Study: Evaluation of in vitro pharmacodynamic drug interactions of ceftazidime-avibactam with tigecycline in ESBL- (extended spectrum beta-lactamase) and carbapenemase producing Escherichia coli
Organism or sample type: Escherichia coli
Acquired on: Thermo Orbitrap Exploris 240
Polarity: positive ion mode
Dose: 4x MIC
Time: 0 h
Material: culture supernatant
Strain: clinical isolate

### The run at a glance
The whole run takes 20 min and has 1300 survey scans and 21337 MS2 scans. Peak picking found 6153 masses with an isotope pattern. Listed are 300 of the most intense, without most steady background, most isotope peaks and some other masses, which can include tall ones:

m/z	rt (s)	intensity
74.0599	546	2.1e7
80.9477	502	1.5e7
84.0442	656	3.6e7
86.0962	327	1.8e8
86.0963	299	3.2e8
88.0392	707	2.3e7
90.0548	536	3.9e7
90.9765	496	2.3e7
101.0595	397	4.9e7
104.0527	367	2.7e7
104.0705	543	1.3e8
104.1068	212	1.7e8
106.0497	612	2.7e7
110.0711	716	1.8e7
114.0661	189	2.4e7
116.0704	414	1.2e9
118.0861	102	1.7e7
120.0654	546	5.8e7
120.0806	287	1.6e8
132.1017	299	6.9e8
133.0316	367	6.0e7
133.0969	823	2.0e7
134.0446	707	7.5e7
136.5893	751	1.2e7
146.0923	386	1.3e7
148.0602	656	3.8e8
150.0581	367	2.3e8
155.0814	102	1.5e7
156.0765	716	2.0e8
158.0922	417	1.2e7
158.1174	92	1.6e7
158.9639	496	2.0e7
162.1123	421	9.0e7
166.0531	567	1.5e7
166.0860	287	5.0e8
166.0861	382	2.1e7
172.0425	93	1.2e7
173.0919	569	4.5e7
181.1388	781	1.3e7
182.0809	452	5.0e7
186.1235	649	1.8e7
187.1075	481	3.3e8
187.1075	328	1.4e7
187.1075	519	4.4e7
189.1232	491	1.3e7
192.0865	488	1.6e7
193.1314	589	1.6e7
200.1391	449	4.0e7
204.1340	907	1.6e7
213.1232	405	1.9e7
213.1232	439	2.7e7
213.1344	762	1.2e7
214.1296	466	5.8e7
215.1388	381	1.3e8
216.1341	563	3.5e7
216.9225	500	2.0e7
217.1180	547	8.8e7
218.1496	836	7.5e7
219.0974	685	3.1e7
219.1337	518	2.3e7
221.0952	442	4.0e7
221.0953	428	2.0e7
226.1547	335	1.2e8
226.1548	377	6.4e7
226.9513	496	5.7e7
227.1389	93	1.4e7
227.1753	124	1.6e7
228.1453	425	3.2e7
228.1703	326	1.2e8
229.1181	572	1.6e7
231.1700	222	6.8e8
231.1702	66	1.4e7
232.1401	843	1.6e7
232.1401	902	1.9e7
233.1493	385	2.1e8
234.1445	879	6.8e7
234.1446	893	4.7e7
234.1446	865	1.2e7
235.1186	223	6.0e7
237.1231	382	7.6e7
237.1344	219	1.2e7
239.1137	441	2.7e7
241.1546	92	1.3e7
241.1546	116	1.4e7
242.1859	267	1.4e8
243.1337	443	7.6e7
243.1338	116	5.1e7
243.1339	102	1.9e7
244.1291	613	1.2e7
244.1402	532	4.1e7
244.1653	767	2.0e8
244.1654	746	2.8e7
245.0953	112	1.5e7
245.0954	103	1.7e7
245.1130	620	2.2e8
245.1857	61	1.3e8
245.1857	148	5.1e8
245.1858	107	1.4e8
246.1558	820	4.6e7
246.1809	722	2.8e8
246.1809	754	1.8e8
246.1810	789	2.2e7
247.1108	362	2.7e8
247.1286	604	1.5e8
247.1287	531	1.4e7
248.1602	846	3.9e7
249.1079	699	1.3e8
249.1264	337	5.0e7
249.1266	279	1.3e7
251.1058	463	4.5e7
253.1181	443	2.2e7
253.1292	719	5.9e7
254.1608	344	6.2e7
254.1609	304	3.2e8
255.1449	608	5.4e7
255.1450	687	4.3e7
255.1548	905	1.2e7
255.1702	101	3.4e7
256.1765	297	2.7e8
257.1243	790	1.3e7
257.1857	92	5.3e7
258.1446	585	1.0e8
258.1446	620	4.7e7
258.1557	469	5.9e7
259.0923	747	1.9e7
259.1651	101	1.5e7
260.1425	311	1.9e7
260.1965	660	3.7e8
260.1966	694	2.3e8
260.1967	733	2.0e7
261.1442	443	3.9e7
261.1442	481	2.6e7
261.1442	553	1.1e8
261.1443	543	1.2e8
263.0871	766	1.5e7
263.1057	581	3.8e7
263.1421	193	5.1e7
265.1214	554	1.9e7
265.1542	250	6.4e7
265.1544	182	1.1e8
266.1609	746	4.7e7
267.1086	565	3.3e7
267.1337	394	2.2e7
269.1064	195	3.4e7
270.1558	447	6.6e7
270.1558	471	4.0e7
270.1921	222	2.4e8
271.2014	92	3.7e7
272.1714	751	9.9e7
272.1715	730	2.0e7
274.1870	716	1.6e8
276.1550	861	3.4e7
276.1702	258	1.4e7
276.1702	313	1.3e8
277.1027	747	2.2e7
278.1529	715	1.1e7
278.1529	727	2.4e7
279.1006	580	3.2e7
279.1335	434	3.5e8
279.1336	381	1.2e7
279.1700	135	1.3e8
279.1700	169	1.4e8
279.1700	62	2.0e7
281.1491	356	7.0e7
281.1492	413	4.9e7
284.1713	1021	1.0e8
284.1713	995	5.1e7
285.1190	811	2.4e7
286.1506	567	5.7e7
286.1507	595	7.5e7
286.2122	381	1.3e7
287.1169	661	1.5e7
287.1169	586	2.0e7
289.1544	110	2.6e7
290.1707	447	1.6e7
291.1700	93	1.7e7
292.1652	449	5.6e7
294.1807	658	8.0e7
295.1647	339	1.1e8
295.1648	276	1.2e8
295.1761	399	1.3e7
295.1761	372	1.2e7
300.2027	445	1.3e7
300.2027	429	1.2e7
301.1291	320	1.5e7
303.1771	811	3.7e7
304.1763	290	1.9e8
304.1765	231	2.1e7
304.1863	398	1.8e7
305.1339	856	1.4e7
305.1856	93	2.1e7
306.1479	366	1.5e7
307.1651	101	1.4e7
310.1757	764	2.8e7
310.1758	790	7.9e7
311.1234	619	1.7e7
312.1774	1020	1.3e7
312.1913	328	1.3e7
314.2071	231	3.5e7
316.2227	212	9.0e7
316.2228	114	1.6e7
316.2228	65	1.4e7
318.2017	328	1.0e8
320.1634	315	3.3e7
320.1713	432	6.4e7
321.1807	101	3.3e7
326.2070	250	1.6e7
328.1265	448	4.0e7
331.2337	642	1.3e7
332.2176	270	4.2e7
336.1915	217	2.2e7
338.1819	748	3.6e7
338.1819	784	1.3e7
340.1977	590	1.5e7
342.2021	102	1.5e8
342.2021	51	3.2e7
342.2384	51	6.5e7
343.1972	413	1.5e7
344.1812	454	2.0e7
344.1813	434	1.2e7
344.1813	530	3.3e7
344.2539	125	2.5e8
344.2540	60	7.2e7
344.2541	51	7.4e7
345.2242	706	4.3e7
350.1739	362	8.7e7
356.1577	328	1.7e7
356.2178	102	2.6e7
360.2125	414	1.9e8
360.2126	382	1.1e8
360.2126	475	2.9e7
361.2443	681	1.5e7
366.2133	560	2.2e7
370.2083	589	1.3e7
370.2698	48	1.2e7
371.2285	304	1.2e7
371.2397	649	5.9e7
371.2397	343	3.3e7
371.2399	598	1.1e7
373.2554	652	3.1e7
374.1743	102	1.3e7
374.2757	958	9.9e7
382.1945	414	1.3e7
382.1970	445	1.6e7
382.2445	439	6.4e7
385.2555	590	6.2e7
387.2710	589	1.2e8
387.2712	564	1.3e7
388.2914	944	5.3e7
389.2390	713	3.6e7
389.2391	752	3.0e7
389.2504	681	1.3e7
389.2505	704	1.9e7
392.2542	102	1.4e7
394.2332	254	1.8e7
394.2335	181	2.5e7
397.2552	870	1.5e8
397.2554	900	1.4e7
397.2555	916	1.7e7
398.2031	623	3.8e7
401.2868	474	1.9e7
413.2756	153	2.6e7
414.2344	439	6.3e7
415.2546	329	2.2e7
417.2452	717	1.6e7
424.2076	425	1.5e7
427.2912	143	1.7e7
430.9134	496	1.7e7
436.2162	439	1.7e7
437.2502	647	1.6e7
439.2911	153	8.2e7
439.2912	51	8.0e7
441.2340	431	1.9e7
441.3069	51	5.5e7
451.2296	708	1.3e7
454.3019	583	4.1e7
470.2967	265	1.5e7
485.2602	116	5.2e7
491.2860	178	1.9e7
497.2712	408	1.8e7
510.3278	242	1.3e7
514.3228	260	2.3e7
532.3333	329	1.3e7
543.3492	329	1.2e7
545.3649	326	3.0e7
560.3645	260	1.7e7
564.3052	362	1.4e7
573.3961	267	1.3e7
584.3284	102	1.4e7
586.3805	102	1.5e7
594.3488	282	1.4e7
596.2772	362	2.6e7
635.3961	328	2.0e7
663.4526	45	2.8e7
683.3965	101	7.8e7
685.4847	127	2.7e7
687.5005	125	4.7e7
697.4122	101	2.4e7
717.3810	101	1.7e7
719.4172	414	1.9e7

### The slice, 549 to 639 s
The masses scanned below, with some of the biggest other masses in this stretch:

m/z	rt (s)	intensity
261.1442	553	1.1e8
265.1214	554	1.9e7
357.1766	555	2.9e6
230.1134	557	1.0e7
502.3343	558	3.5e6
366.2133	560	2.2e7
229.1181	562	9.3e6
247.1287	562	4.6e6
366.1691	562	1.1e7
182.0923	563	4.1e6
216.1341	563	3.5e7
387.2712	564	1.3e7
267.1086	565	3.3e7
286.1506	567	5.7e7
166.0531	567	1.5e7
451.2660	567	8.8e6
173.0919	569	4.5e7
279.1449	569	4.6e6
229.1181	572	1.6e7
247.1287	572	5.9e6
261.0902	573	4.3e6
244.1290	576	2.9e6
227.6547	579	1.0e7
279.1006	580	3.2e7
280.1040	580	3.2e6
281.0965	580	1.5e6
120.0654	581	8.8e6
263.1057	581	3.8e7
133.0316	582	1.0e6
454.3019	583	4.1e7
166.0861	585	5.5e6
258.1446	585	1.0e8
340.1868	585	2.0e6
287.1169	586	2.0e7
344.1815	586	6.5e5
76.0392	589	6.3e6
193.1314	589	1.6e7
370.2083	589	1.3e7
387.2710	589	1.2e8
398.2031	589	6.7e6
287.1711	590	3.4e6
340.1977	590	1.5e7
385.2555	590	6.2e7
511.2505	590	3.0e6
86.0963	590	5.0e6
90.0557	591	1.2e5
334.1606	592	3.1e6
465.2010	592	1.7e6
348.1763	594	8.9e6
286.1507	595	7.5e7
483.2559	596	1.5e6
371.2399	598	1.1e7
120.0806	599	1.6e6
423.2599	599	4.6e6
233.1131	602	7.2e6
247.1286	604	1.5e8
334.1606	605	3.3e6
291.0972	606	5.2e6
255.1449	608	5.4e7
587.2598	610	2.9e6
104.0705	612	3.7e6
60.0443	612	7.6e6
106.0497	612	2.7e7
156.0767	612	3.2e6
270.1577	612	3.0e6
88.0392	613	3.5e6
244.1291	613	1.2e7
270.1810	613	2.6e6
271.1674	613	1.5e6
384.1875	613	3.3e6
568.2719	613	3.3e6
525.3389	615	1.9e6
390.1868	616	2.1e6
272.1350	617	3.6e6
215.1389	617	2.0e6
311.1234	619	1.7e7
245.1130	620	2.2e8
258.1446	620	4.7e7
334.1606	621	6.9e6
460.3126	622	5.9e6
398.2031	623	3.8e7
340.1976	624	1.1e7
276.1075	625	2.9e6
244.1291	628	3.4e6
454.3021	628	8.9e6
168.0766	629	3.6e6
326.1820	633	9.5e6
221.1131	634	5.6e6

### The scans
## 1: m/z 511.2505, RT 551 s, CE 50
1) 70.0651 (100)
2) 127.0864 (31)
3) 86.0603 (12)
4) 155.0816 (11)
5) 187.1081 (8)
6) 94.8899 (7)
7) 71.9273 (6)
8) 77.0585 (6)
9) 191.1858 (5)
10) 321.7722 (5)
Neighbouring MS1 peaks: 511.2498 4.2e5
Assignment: Tentatively CC(NC(=O)C1CCCN1C(=O)CNC(=O)C1CC(O)CN1C(=O)C1CCCN1C(=O)CN)C(=O)O or a related isomer (C22H34N6O8, [M+H]+).
Assigned peaks: 70.0651 = C4H8N+ | 86.0603 = C4H8NO+ | 127.0864 = C6H11N2O+ | 155.0816 = C7H11N2O2+ | 187.1081 = C8H15N2O3+ | 191.1858 = C8H23N4O+

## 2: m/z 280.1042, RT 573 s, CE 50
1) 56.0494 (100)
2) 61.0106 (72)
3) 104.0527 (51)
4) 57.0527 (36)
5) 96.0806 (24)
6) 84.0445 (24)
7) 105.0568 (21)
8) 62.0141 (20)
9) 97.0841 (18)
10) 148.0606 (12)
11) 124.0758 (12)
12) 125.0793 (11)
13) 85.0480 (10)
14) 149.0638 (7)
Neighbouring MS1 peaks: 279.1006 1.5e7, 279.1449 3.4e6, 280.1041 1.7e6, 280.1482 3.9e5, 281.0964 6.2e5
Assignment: C10H19N2O5S+; most likely C10H18N2O5S as [M+H]+. No structure assigned. What was isolated is the M+1 isotope of that ion.

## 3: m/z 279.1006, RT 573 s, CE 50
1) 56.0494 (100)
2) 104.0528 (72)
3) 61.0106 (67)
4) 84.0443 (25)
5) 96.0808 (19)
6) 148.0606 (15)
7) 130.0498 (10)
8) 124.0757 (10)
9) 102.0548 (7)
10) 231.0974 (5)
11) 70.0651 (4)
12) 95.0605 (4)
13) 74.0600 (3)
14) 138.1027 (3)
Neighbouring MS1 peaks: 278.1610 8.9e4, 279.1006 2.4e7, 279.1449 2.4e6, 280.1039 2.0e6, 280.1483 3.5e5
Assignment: Tentatively Met-Glu, CSCCC(N)C(=O)NC(CCC(=O)O)C(=O)O or a related isomer (C10H18N2O5S, [M+H]+). Class: Carboxylic acids and derivatives.
Assigned peaks: 56.0494 = C3H6N+ | 61.0106 = C2H5S+ | 84.0443 = C4H6NO+ loss of C6H13NO4S | 96.0808 = C6H10N+ loss of C4H9NO5S | 102.0548 = C4H8NO2+ loss of C6H11NO3S | 104.0528 = C4H10NS+ loss of C6H9NO5 | 124.0757 = C7H10NO+ loss of C3H9NO4S | 130.0498 = C5H8NO3+ loss of C5H11NO2S | 148.0606 = C5H10NO4+ loss of C5H9NOS | 231.0974 = C9H15N2O5+ loss of CH4S

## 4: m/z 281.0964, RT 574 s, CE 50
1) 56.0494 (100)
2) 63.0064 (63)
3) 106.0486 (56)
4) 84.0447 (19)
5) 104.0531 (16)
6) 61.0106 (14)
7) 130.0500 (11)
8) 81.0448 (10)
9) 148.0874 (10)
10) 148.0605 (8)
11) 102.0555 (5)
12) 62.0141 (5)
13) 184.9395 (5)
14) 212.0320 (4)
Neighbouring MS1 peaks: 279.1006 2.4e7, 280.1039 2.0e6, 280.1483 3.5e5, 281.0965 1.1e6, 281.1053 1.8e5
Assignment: Low-mass fragments fit 148.0605 C5H10NO4+, 130.0500 C5H8NO3+, 84.0447 C4H6NO+, 81.0448 C4H5N2+, 56.0494 C3H6N+. Often a marker: 84.0447 (glutamate or glutamine fragment); isomers are possible. No formula scored well. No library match.

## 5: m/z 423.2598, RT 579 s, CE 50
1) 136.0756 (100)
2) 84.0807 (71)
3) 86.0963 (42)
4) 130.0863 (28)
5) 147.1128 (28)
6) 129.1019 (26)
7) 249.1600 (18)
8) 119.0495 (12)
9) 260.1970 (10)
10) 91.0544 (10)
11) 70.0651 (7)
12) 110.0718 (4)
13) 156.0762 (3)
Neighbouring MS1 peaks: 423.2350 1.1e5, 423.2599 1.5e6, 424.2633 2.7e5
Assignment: C21H35N4O5+; most likely C21H34N4O5 as [M+H]+. No structure assigned. Class: Polypeptides.
Assigned peaks: 70.0651 = C4H8N+ | 84.0807 = C5H10N+ | 86.0963 = C5H12N+ | 91.0544 = C7H7+ | 110.0718 = C5H8N3+ | 119.0495 = C8H7O+ | 129.1019 = C6H13N2O+ | 130.0863 = C6H12NO2+ | 136.0756 = C8H10NO+ | 147.1128 = C6H15N2O2+ | 249.1600 = C14H21N2O2+ loss of C7H14N2O3 | 260.1970 = C12H26N3O3+ loss of C9H9NO2
Structure candidates for C21H34N4O5 [M+H]+, most likely first: 18% tyrosylleucyllysine, CC(C)CC(NC(=O)C(N)Cc1ccc(O)cc1)C(=O)NC(CCCCN)C(=O)O | 4% tyrosylisoleucyllysine, CCC(C)C(NC(=O)C(N)Cc1ccc(O)cc1)C(=O)NC(CCCCN)C(=O)O | 78% other

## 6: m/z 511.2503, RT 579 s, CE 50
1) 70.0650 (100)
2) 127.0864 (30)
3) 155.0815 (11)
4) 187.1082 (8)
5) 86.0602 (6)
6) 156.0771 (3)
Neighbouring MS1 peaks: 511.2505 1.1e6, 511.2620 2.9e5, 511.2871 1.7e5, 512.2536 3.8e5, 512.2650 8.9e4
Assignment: Tentatively CC(NC(=O)C1CCCN1C(=O)CNC(=O)C1CC(O)CN1C(=O)C1CCCN1C(=O)CN)C(=O)O or a related isomer (C22H34N6O8, [M+H]+). Class: Polypeptides.
Assigned peaks: 70.0650 = C4H8N+ | 86.0602 = C4H8NO+ | 127.0864 = C6H11N2O+ | 155.0815 = C7H11N2O2+ | 187.1082 = C8H15N2O3+

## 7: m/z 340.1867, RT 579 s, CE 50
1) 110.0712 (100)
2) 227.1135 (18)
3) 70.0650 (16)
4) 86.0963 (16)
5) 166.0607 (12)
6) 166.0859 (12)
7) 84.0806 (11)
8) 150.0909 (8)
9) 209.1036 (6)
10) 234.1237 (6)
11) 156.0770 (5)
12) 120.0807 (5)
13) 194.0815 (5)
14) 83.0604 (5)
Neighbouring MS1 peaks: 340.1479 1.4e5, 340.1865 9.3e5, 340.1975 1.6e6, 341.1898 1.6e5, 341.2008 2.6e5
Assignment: Ion formula probably C16H26N3O5+. The call may need more than this one scan. The spectrum may be mixed.
Assigned peaks: 70.0650 = C4H8N+ | 83.0604 = C4H7N2+ | 84.0806 = C5H10N+ | 86.0963 = C5H12N+ | 110.0712 = C5H8N3+ | 120.0807 = C8H10N+ | 150.0909 = C9H12NO+ loss of C7H14N2O4 | 156.0770 = C6H10N3O2+ loss of C10H16O3 | 166.0607 = C7H8N3O2+ loss of C9H18O3 | 166.0859 = C9H12NO2+ loss of C7H14N2O3 | 194.0815 = C10H12NO3+ loss of C6H14N2O2 | 234.1237 = C12H16N3O2+ loss of C4H10O3
Structure candidates for C16H25N3O5 [M+H]+, most likely first: 32% CCC(C)C(NC(=O)C1CCC(=O)N1)C(=O)N1CCCC1C(=O)O | 6% CC(C)CC(NC(=O)C1CCC(=O)N1)C(=O)N1CCCC1C(=O)O | 62% other

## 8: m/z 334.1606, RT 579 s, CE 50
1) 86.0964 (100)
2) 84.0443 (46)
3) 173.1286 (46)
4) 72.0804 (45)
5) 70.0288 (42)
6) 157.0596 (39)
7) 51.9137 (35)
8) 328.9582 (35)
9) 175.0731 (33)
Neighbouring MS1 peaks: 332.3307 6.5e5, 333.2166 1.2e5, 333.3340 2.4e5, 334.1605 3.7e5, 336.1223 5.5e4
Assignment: C13H24N3O7+; most likely C13H23N3O7 as [M+H]+. No structure assigned. A better scan would help confirm this.
Assigned peaks: 70.0288 = C3H4NO+ | 72.0804 = C4H10N+ | 84.0443 = C4H6NO+ | 86.0964 = C5H12N+ | 173.1286 = C8H17N2O2+ loss of C5H7NO5 | 175.0731 = C9H9N3O+•

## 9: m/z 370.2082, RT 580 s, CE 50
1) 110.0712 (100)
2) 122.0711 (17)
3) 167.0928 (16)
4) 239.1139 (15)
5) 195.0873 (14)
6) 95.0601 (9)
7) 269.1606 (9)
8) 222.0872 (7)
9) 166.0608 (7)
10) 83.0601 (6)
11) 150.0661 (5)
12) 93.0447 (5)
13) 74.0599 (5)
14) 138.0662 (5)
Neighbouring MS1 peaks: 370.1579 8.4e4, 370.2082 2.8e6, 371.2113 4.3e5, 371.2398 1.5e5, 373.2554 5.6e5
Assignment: Tentatively CCC(C)C(NC(=O)C(Cc1cnc[nH]1)NC(=O)C(N)C(C)O)C(=O)O or a related isomer (C16H27N5O5, [M+H]+).
Assigned peaks: 74.0599 = C3H8NO+ | 83.0601 = C4H7N2+ | 93.0447 = C5H5N2+ | 95.0601 = C5H7N2+ | 110.0712 = C5H8N3+ | 122.0711 = C6H8N3+ | 138.0662 = C6H8N3O+ | 150.0661 = C7H8N3O+ | 166.0608 = C7H8N3O2+ | 167.0928 = C7H11N4O+ | 195.0873 = C8H11N4O2+ loss of C8H17NO3 | 222.0872 = C10H12N3O3+ loss of C6H16N2O2 | 239.1139 = C10H15N4O3+ loss of C6H13NO2 | 269.1606 = C12H21N4O3+ loss of C4H7NO2

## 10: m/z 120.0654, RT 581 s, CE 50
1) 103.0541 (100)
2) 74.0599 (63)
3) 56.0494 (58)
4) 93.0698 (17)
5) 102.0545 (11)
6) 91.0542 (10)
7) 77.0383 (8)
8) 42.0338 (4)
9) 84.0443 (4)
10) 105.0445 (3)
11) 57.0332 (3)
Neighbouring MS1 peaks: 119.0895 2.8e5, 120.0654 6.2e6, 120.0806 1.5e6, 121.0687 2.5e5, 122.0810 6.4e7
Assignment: The ion is C4H10NO3+. Class: Carboxylic acids and derivatives.
Assigned peaks: 56.0494 = C3H6N+ loss of CH2O2 + H2O | 74.0599 = C3H8NO+ loss of CH2O2 | 102.0545 = C4H8NO2+ loss of H2O

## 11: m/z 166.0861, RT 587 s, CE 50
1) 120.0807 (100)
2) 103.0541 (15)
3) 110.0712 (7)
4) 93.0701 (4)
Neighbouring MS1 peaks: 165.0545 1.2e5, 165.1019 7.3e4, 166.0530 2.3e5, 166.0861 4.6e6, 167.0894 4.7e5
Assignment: C9H12NO2+; most likely C9H11NO2 as [M+H]+. No structure assigned. Class: Carboxylic acids and derivatives.
Assigned peaks: 103.0541 = C8H7+ loss of CH5NO2 | 120.0807 = C8H10N+ loss of CH2O2
Structure candidates for C9H11NO2 [M+H]+, most likely first: 37% Phenylalanine, NC(Cc1ccccc1)C(=O)O | 63% other

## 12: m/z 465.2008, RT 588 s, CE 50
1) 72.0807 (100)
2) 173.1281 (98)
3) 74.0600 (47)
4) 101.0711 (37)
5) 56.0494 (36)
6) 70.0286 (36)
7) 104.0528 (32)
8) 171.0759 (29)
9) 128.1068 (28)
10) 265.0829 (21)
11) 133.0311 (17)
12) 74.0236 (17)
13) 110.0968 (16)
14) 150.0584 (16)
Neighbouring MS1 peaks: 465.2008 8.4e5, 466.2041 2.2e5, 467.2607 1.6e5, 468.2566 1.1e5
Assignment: C18H33N4O8S+; most likely C18H32N4O8S as [M+H]+. No structure assigned. Class: Carboxylic acids and derivatives.
Assigned peaks: 56.0494 = C3H6N+ | 70.0286 = C3H4NO+ | 72.0807 = C4H10N+ | 74.0236 = C2H4NO2+ | 74.0600 = C3H8NO+ | 101.0711 = C4H9N2O+ | 104.0528 = C4H10NS+ | 110.0968 = C7H12N+ | 128.1068 = C7H14NO+ | 133.0311 = C5H9O2S+ | 150.0584 = C5H12NO2S+ | 171.0759 = C7H11N2O3+ | 173.1281 = C8H17N2O2+
Structure candidates for C18H32N4O8S [M+H]+, most likely first: 6% CSCCC(NC(=O)C(CC(=O)O)NC(=O)C(NC(=O)C(N)C(C)O)C(C)C)C(=O)O (in silico) | 5% CSCCC(NC(=O)CC(NC(=O)C(NC(=O)C(N)C(C)O)C(C)C)C(=O)O)C(=O)O (in silico) | 89% other

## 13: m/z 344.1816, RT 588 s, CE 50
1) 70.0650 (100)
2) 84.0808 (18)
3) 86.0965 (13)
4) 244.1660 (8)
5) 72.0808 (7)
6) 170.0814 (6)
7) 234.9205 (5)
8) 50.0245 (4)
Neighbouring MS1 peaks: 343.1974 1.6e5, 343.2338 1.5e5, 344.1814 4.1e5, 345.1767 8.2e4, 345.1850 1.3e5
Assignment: Tentatively Pro-Val-Glu, CC(C)C(NC(=O)C1CCCN1)C(=O)NC(CCC(=O)O)C(=O)O or a related isomer (C15H25N3O6, [M+H]+).
Assigned peaks: 70.0650 = C4H8N+ | 72.0808 = C4H10N+ | 84.0808 = C5H10N+ | 86.0965 = C5H12N+ | 170.0814 = C8H12NO3+ loss of C7H14N2O3 | 244.1660 = C11H22N3O3+ loss of C4H4O3

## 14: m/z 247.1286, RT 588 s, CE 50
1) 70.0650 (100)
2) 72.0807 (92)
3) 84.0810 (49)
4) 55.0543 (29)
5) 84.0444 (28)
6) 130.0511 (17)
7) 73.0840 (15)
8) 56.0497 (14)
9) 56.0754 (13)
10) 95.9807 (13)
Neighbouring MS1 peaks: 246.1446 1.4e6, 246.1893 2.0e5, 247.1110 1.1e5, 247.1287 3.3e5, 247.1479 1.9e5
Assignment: C10H19N2O5+; most likely C10H18N2O5 as [M+H]+. No structure assigned.
Assigned peaks: 55.0543 = C4H7+ loss of C6H12N2O5 | 56.0497 = C3H6N+ loss of C7H13NO5 | 70.0650 = C4H8N+ loss of C6H11NO5 | 72.0807 = C4H10N+ loss of C6H9NO5 | 84.0444 = C4H6NO+ loss of C6H13NO4 | 84.0810 = C5H10N+ loss of C5H9NO5

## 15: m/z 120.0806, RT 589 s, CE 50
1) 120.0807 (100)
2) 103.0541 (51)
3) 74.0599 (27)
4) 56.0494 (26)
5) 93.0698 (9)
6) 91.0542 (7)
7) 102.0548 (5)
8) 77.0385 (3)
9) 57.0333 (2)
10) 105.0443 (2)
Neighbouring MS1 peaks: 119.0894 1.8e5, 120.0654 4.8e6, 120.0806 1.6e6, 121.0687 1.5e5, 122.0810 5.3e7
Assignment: The ion is C8H10N+.
Assigned peaks: 56.0494 = C3H6N+ loss of C5H4 | 77.0385 = C6H5+ loss of C2H5N | 91.0542 = C7H7+ loss of CH3N | 93.0698 = C7H9+ loss of HCN | 103.0541 = C8H7+ loss of NH3 | 120.0807 = C8H10N+ precursor

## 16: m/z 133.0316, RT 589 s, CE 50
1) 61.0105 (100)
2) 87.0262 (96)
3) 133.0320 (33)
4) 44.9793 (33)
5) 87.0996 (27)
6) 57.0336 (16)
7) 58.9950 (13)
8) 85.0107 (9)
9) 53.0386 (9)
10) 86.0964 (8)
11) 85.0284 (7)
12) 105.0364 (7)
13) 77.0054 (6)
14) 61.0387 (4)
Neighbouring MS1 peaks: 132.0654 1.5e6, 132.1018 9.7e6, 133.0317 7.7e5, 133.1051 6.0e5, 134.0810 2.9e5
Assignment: The ion is C5H9O2S+.
Assigned peaks: 44.9793 = CHS+ loss of C4H8O2 | 53.0386 = C4H5+ loss of CH4O2S | 57.0336 = C3H5O+ loss of C2H4OS | 58.9950 = C2H3S+ loss of C3H6O2 | 61.0105 = C2H5S+ loss of C3H4O2 | 77.0054 = C2H5OS+ loss of C3H4O | 85.0107 = C4H5S+ loss of CH4O2 | 85.0284 = C4H5O2+ loss of CH4S | 87.0262 = C4H7S+ loss of CH2O2 | 105.0364 = C4H9OS+ loss of CO | 133.0320 = C5H9O2S+ precursor

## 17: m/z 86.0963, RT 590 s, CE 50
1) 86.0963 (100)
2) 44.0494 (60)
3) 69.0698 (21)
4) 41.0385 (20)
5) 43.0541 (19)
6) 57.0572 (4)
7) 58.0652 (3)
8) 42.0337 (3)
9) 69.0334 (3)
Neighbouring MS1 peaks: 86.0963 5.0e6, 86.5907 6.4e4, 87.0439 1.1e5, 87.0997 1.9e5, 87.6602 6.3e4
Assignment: The ion is C5H12N+. Possibly formed in the source.
Assigned peaks: 41.0385 = C3H5+ loss of C2H7N | 42.0337 = C2H4N+ loss of C3H8 | 43.0541 = C3H7+ loss of C2H5N | 44.0494 = C2H6N+ loss of C3H6 | 58.0652 = C3H8N+ loss of C2H4 | 69.0698 = C5H9+ loss of NH3 | 86.0963 = C5H12N+ precursor

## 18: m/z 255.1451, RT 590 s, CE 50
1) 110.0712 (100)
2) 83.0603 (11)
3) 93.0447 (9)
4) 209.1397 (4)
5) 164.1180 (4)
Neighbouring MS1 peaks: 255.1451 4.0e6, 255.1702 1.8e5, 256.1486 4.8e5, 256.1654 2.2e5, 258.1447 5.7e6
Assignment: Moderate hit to histidyl-dl-valine, CC(C)C(NC(=O)C(N)Cc1c[nH]cn1)C(=O)O; C11H18N4O3 as [M+H]+. The formula is firmer than the structure.
Assigned peaks: 83.0603 = C4H7N2+ loss of C7H12N2O3 | 93.0447 = C5H5N2+ loss of C6H14N2O3 | 110.0712 = C5H8N3+ loss of C6H11NO3 | 164.1180 = C9H14N3+ loss of C2H5NO3 | 209.1397 = C10H17N4O+ loss of CH2O2

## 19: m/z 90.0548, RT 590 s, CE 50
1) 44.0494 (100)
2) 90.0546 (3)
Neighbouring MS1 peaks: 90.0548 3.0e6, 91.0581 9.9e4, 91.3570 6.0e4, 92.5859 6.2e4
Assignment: The ion is C3H8NO2+. Possibly formed in the source.
Assigned peaks: 44.0494 = C2H6N+ loss of CH2O2 | 90.0546 = C3H8NO2+ precursor

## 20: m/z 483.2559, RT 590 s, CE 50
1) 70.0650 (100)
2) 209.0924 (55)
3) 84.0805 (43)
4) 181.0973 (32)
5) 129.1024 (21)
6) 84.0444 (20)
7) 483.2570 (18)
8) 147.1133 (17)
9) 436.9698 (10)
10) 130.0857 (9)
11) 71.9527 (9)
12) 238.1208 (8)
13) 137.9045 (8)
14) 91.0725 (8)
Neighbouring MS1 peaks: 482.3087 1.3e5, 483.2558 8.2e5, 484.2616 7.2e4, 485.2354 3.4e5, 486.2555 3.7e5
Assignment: C21H35N6O7+; most likely C21H34N6O7 as [M+H]+. No structure assigned. Class: Polypeptides.
Assigned peaks: 70.0650 = C4H8N+ | 84.0444 = C4H6NO+ | 84.0805 = C5H10N+ | 129.1024 = C6H13N2O+ | 130.0857 = C6H12NO2+ | 147.1133 = C6H15N2O2+ | 181.0973 = C9H13N2O2+ | 209.0924 = C10H13N2O3+ | 483.2570 = C21H35N6O7+ precursor
Structure candidates for C21H34N6O7 [M+H]+, most likely first: 21% CC(NC(=O)CNC(=O)C1CCCN1C(=O)C1CCC(=O)N1)C(=O)NC(CCCCN)C(=O)O (in silico) | 79% other

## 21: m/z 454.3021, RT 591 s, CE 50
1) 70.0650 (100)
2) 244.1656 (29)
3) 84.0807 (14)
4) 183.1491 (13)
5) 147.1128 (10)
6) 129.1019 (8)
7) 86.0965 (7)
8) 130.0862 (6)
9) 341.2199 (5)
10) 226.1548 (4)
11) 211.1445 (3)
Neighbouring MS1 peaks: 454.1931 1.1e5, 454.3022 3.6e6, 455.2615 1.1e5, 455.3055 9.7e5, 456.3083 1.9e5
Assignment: C22H40N5O5+; most likely C22H39N5O5 as [M+H]+. No structure assigned. Class: Polypeptides.
Assigned peaks: 70.0650 = C4H8N+ | 84.0807 = C5H10N+ | 86.0965 = C5H12N+ | 129.1019 = C6H13N2O+ | 130.0862 = C6H12NO2+ | 147.1128 = C6H15N2O2+ | 183.1491 = C10H19N2O+ | 226.1548 = C11H20N3O2+ | 244.1656 = C11H22N3O3+
Structure candidates for C22H39N5O5 [M+H]+, most likely first: 20% CCC(C)C(N)C(=O)N1CCCC1C(=O)N1CCCC1C(=O)NC(CCCCN)C(=O)O (in silico) | 80% other

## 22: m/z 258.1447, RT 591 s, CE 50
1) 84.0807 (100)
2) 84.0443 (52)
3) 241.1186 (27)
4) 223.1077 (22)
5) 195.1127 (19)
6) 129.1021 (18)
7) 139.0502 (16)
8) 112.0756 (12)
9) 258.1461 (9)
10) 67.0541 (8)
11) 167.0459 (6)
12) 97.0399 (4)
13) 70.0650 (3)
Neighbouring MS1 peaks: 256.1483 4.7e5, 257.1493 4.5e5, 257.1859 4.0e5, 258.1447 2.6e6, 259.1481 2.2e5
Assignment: C11H20N3O4+; most likely C11H19N3O4 as [M+H]+. No structure assigned. Class: Carboxylic acids and derivatives.
Assigned peaks: 67.0541 = C5H7+ loss of C6H13N3O4 | 84.0443 = C4H6NO+ loss of C7H14N2O3 | 84.0807 = C5H10N+ loss of C6H10N2O4 | 112.0756 = C6H10NO+ loss of C5H10N2O3 | 129.1021 = C6H13N2O+ loss of C5H7NO3 | 139.0502 = C6H7N2O2+ loss of C5H13NO2 | 195.1127 = C10H15N2O2+ loss of CH5NO2 | 223.1077 = C11H15N2O3+ loss of H2O + NH3 | 241.1186 = C11H17N2O4+ loss of NH3 | 258.1461 = C11H20N3O4+ precursor

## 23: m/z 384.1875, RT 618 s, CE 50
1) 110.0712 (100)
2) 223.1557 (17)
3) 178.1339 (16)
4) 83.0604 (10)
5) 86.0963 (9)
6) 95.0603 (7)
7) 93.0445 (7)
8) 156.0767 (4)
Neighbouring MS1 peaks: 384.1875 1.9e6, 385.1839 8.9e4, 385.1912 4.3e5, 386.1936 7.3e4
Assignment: Tentatively CC(C)CC(NC(=O)C(N)Cc1cnc[nH]1)C(=O)NC(CC(=O)O)C(=O)O or a related isomer (C16H25N5O6, [M+H]+). Class: Polypeptides.
Assigned peaks: 83.0604 = C4H7N2+ | 86.0963 = C5H12N+ | 93.0445 = C5H5N2+ | 95.0603 = C5H7N2+ | 110.0712 = C5H8N3+ | 178.1339 = C10H16N3+ | 223.1557 = C11H19N4O+ loss of C5H7NO5
Structure candidates for C16H25N5O6 [M+H]+, most likely first: 11% CC(C)CC(NC(=O)C(N)Cc1cnc[nH]1)C(=O)NC(CC(=O)O)C(=O)O | 6% CCC(C)C(NC(=O)C(N)Cc1cnc[nH]1)C(=O)NC(CC(=O)O)C(=O)O | 83% other

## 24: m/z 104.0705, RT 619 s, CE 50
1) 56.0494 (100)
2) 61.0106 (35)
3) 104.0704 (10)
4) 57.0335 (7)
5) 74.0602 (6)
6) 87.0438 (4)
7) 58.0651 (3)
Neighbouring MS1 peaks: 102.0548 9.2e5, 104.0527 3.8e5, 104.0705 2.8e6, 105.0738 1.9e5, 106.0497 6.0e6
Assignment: C4H10NO2+; most likely C4H9NO2 as [M+H]+. No structure assigned.
Assigned peaks: 56.0494 = C3H6N+ loss of CH4O2 | 57.0335 = C3H5O+ loss of CH5NO | 74.0602 = C3H8NO+ loss of CH2O | 104.0704 = C4H10NO2+ precursor
Structure candidates for C4H9NO2 [M+H]+, most likely first: 11% (3-aminooxetan-3-yl)methanol, NC1(CO)COC1 | 89% other

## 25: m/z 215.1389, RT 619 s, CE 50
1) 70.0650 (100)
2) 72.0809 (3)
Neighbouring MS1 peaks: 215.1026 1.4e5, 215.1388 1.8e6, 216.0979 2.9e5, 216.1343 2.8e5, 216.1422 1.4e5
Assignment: Likely H-Pro-Val-OH, CC(C)C(NC(=O)C1CCCN1)C(=O)O or a close isomer (C10H18N2O3, [M+H]+). Class: Carboxylic acids and derivatives.
Assigned peaks: 70.0650 = C4H8N+ loss of C6H11NO3

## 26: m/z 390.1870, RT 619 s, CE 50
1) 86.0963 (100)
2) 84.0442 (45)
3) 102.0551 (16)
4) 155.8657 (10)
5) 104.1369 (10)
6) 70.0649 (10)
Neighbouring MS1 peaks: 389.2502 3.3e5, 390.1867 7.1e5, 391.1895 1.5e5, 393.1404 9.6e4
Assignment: C16H28N3O8+; most likely C16H27N3O8 as [M+H]+. No structure assigned.
Assigned peaks: 70.0649 = C4H8N+ | 84.0442 = C4H6NO+ | 86.0963 = C5H12N+ | 102.0551 = C4H8NO2+
Structure candidates for C16H27N3O8 [M+H]+, most likely first: 17% Leu-Glu-Glu, CC(C)CC(N)C(=O)NC(CCC(=O)O)C(=O)NC(CCC(=O)O)C(=O)O | 8% Ile-Glu-Glu, CCC(C)C(N)C(=O)NC(CCC(=O)O)C(=O)NC(CCC(=O)O)C(=O)O | 75% other

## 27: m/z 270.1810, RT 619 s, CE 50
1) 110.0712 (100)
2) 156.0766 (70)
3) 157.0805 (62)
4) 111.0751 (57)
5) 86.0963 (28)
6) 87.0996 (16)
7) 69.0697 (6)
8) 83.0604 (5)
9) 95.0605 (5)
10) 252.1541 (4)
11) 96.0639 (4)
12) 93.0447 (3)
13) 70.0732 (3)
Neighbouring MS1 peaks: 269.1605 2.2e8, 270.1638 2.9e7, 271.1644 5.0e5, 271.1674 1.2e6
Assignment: The ion is C13H24N3O3+. Class: Carboxylic acids and derivatives. A better scan would help confirm this. The spectrum may be mixed.
Assigned peaks: 69.0697 = C5H9+ | 83.0604 = C4H7N2+ loss of C9H17NO3 | 86.0963 = C5H12N+ loss of C8H12N2O3 | 95.0605 = C5H7N2+ loss of C8H17NO3 | 110.0712 = C5H8N3+ loss of C8H16O3 | 156.0766 = C6H10N3O2+ loss of C7H14O

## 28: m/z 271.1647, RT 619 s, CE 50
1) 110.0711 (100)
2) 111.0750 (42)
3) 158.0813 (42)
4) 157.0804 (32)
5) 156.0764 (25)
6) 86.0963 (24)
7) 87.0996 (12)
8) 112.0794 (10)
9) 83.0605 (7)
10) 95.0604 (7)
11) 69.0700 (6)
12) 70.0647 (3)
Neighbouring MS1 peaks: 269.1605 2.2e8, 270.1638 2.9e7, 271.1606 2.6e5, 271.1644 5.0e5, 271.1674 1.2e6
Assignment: Low-mass fragments fit 158.0813 C7H12NO3+, 110.0711 C5H8N3+, 95.0604 C5H7N2+, 86.0963 C5H12N+, 83.0605 C4H7N2+, 69.0700 C5H9+. Often a marker: 110.0711 (histidine immonium), 86.0963 (leucine or isoleucine immonium); isomers are possible. No formula scored well. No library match.

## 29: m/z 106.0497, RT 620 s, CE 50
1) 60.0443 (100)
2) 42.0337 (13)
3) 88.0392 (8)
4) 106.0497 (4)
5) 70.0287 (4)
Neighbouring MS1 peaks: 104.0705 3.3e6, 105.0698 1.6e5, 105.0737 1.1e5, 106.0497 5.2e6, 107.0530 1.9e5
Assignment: [M+H]+ of C3H7NO3, probably SERINE, NC(CO)C(=O)O. Class: Carboxylic acids and derivatives.
Assigned peaks: 42.0337 = C2H4N+ loss of CH2O2 + H2O | 60.0443 = C2H6NO+ loss of CH2O2 | 88.0392 = C3H6NO2+ loss of H2O | 106.0497 = C3H8NO3+ precursor
Structure candidates for C3H7NO3 [M+H]+, most likely first: 72% SERINE, NC(CO)C(=O)O | 28% other

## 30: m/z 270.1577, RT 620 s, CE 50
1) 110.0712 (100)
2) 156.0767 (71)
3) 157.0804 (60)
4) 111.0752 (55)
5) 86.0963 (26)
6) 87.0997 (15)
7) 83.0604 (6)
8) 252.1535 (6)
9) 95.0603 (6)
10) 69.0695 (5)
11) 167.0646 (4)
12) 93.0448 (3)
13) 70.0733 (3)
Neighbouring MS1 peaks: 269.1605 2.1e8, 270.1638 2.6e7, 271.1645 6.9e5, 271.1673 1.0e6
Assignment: Low-mass fragments fit 156.0767 C6H10N3O2+, 110.0712 C5H8N3+, 95.0603 C5H7N2+, 86.0963 C5H12N+, 83.0604 C4H7N2+, 69.0695 C5H9+. Often a marker: 110.0712 (histidine immonium), 86.0963 (leucine or isoleucine immonium); isomers are possible. No formula scored well. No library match. The spectrum may be mixed.

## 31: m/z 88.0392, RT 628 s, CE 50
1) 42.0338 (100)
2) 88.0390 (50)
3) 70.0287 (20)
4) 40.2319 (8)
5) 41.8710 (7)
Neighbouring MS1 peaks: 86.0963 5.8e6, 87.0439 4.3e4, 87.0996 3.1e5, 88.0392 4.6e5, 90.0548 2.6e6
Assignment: Comes out with scan 29, and the two masses fit one molecule, C3H7NO3, as [M+H]+ there and [M+H-H2O]+ here. That would make the ion C3H6NO2+.
Assigned peaks: 42.0338 = C2H4N+ loss of CH2O2 | 70.0287 = C3H4NO+ loss of H2O | 88.0390 = C3H6NO2+ precursor
Structure candidates for C3H5NO2 [M+H]+, most likely first: 11% Dehydroalanine, C=C(N)C(=O)O | 7% aziridine-2-carboxylic acid, O=C(O)C1CN1 | 82% other

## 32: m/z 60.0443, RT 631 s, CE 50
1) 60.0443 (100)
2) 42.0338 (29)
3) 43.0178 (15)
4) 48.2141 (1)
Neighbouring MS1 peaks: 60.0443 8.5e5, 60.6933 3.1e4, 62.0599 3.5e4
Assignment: Appears at about the same time as scan 29, which has this ion among its fragments, so it may be a piece formed before the scan. Going by this scan only: The ion is C2H6NO+. Possibly formed in the source.
Assigned peaks: 42.0338 = C2H4N+ loss of H2O | 43.0178 = C2H3O+ loss of NH3 | 60.0443 = C2H6NO+ precursor

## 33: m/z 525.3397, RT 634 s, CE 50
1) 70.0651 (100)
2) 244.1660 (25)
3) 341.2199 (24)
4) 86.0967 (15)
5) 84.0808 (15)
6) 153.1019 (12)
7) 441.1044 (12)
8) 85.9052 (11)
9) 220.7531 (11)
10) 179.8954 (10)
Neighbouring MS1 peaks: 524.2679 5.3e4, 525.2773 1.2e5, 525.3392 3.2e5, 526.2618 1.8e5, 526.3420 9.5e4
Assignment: C25H45N6O6+; most likely C25H44N6O6 as [M+H]+. No structure assigned. Class: Polypeptides.
Assigned peaks: 70.0651 = C4H8N+ | 84.0808 = C5H10N+ | 86.0967 = C5H12N+ | 153.1019 = C8H13N2O+ | 244.1660 = C11H22N3O3+ | 341.2199 = C18H31NO5+•
Structure candidates for C25H44N6O6 [M+H]+, most likely first: 15% CCC(C)C(NC(=O)C(C)N)C(=O)N1CCCC1C(=O)N1CCCC1C(=O)NC(CCCCN)C(=O)O (in silico) | 9% CC(C)CC(NC(=O)C(C)N)C(=O)N1CCCC1C(=O)N1CCCC1C(=O)NC(CCCCN)C(=O)O (in silico) | 76% other

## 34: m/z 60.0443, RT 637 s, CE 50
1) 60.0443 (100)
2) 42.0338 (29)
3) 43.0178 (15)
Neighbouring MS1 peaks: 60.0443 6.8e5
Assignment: This mass peaks at the same time as that of scan 29, whose fragments include this mass, so it may be a piece broken off in the ion source. Going by this scan only: The ion is C2H6NO+. Possibly formed in the source.
Assigned peaks: 42.0338 = C2H4N+ loss of H2O | 43.0178 = C2H3O+ loss of NH3 | 60.0443 = C2H6NO+ precursor

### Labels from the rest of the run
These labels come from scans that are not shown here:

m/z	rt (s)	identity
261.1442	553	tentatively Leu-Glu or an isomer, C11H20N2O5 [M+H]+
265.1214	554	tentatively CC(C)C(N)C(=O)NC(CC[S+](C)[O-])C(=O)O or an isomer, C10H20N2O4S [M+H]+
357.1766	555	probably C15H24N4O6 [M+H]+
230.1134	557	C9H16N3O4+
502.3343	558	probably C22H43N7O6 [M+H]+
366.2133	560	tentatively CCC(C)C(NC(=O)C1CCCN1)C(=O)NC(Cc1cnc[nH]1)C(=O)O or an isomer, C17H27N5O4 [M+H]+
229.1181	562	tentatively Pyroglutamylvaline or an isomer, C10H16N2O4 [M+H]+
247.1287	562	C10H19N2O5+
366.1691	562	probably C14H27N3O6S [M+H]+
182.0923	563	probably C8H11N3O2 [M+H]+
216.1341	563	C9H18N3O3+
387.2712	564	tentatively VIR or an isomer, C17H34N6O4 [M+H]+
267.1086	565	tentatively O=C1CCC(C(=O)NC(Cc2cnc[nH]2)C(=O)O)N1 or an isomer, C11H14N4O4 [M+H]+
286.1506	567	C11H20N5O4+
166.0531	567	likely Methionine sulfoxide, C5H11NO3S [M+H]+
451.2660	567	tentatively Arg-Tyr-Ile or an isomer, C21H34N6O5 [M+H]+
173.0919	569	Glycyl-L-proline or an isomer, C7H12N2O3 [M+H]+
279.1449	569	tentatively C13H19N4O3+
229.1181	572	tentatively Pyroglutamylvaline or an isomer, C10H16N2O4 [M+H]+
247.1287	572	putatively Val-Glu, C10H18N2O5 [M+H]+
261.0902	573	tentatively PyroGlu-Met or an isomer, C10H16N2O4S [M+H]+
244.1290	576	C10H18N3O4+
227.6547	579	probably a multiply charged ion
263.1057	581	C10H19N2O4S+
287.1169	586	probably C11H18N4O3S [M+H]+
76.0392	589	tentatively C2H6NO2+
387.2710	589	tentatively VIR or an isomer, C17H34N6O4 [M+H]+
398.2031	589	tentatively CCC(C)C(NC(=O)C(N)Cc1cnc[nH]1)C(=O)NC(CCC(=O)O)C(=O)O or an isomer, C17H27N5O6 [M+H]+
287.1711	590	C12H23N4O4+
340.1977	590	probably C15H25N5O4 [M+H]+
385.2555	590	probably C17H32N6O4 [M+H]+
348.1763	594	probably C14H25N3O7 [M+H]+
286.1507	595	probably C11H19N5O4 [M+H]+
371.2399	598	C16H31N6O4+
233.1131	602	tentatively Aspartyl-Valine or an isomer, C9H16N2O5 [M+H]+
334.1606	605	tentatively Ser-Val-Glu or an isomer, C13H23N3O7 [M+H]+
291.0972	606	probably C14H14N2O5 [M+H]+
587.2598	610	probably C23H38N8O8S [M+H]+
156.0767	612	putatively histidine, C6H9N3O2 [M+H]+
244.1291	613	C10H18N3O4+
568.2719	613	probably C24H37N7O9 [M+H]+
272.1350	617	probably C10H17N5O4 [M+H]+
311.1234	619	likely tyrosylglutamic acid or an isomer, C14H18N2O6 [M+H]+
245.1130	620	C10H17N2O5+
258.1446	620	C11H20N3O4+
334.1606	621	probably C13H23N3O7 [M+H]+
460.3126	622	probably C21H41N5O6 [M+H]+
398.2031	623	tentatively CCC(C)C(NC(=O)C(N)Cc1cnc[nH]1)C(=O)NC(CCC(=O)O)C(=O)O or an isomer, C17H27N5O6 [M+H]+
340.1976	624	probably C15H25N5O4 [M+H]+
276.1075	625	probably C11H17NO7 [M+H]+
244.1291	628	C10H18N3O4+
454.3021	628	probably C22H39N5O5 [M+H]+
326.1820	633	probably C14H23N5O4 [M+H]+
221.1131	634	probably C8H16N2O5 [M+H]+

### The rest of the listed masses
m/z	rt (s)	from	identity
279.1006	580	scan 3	tentatively Met-Glu or an isomer, C10H18N2O5S [M+H]+
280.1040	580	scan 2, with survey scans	probably an isotope peak of 279.1006
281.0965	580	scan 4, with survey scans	probably an isotope peak of 279.1006
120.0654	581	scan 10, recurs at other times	C4H10NO3+ (perhaps background, or a peak's tail)
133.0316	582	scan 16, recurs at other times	C5H9O2S+ (perhaps background, or a peak's tail)
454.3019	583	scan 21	probably C22H39N5O5 [M+H]+
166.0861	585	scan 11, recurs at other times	probably C9H11NO2 [M+H]+ (perhaps background, or a peak's tail)
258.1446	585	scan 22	probably C11H19N3O4 [M+H]+
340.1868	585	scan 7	tentatively C16H26N3O5+ (the spectrum may be mixed)
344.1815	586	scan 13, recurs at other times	tentatively Pro-Val-Glu or an isomer, C15H25N3O6 [M+H]+ (perhaps background, or a peak's tail)
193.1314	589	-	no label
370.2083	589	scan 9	tentatively CCC(C)C(NC(=O)C(Cc1cnc[nH]1)NC(=O)C(N)C(C)O)C(=O)O or an isomer, C16H27N5O5 [M+H]+
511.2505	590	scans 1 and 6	tentatively CC(NC(=O)C1CCCN1C(=O)CNC(=O)C1CC(O)CN1C(=O)C1CCCN1C(=O)CN)C(=O)O or an isomer, C22H34N6O8 [M+H]+
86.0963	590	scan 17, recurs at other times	C5H12N+ (perhaps background, or a peak's tail)
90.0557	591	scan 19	C3H8NO2+
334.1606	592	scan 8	probably C13H23N3O7 [M+H]+
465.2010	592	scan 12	probably C18H32N4O8S [M+H]+
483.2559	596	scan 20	probably C21H34N6O7 [M+H]+
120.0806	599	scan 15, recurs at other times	C8H10N+ (perhaps background, or a peak's tail)
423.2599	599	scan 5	probably C21H34N4O5 [M+H]+
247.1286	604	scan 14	probably C10H18N2O5 [M+H]+
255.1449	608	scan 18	tentatively histidyl-dl-valine or an isomer, C11H18N4O3 [M+H]+
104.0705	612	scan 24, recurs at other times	probably C4H9NO2 [M+H]+ (perhaps background, or a peak's tail)
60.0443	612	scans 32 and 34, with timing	C2H6NO+, probably an in-source fragment of the molecule that gives 106.0497 (likely SERINE)
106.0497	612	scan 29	likely SERINE, C3H7NO3 [M+H]+
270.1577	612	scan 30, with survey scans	probably an isotope peak of 269.1605
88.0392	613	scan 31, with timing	probably [M+H-H2O]+ of the molecule that gives 106.0497 (likely SERINE)
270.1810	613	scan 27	probably C13H24N3O3+ (the spectrum may be mixed)
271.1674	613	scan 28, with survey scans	probably an isotope peak of 269.1605
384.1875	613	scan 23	tentatively CC(C)CC(NC(=O)C(N)Cc1cnc[nH]1)C(=O)NC(CC(=O)O)C(=O)O or an isomer, C16H25N5O6 [M+H]+
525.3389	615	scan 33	probably C25H44N6O6 [M+H]+
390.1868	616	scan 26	probably C16H27N3O8 [M+H]+
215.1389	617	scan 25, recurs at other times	likely H-Pro-Val-OH or an isomer, C10H18N2O3 [M+H]+ (perhaps background, or a peak's tail)
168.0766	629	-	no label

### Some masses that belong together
- At 612 s, 3 masses probably come from one molecule, likely SERINE (C3H7NO3): 106.0497 [M+H]+, 88.0392 [M+H-H2O]+ and 60.0443 fragment.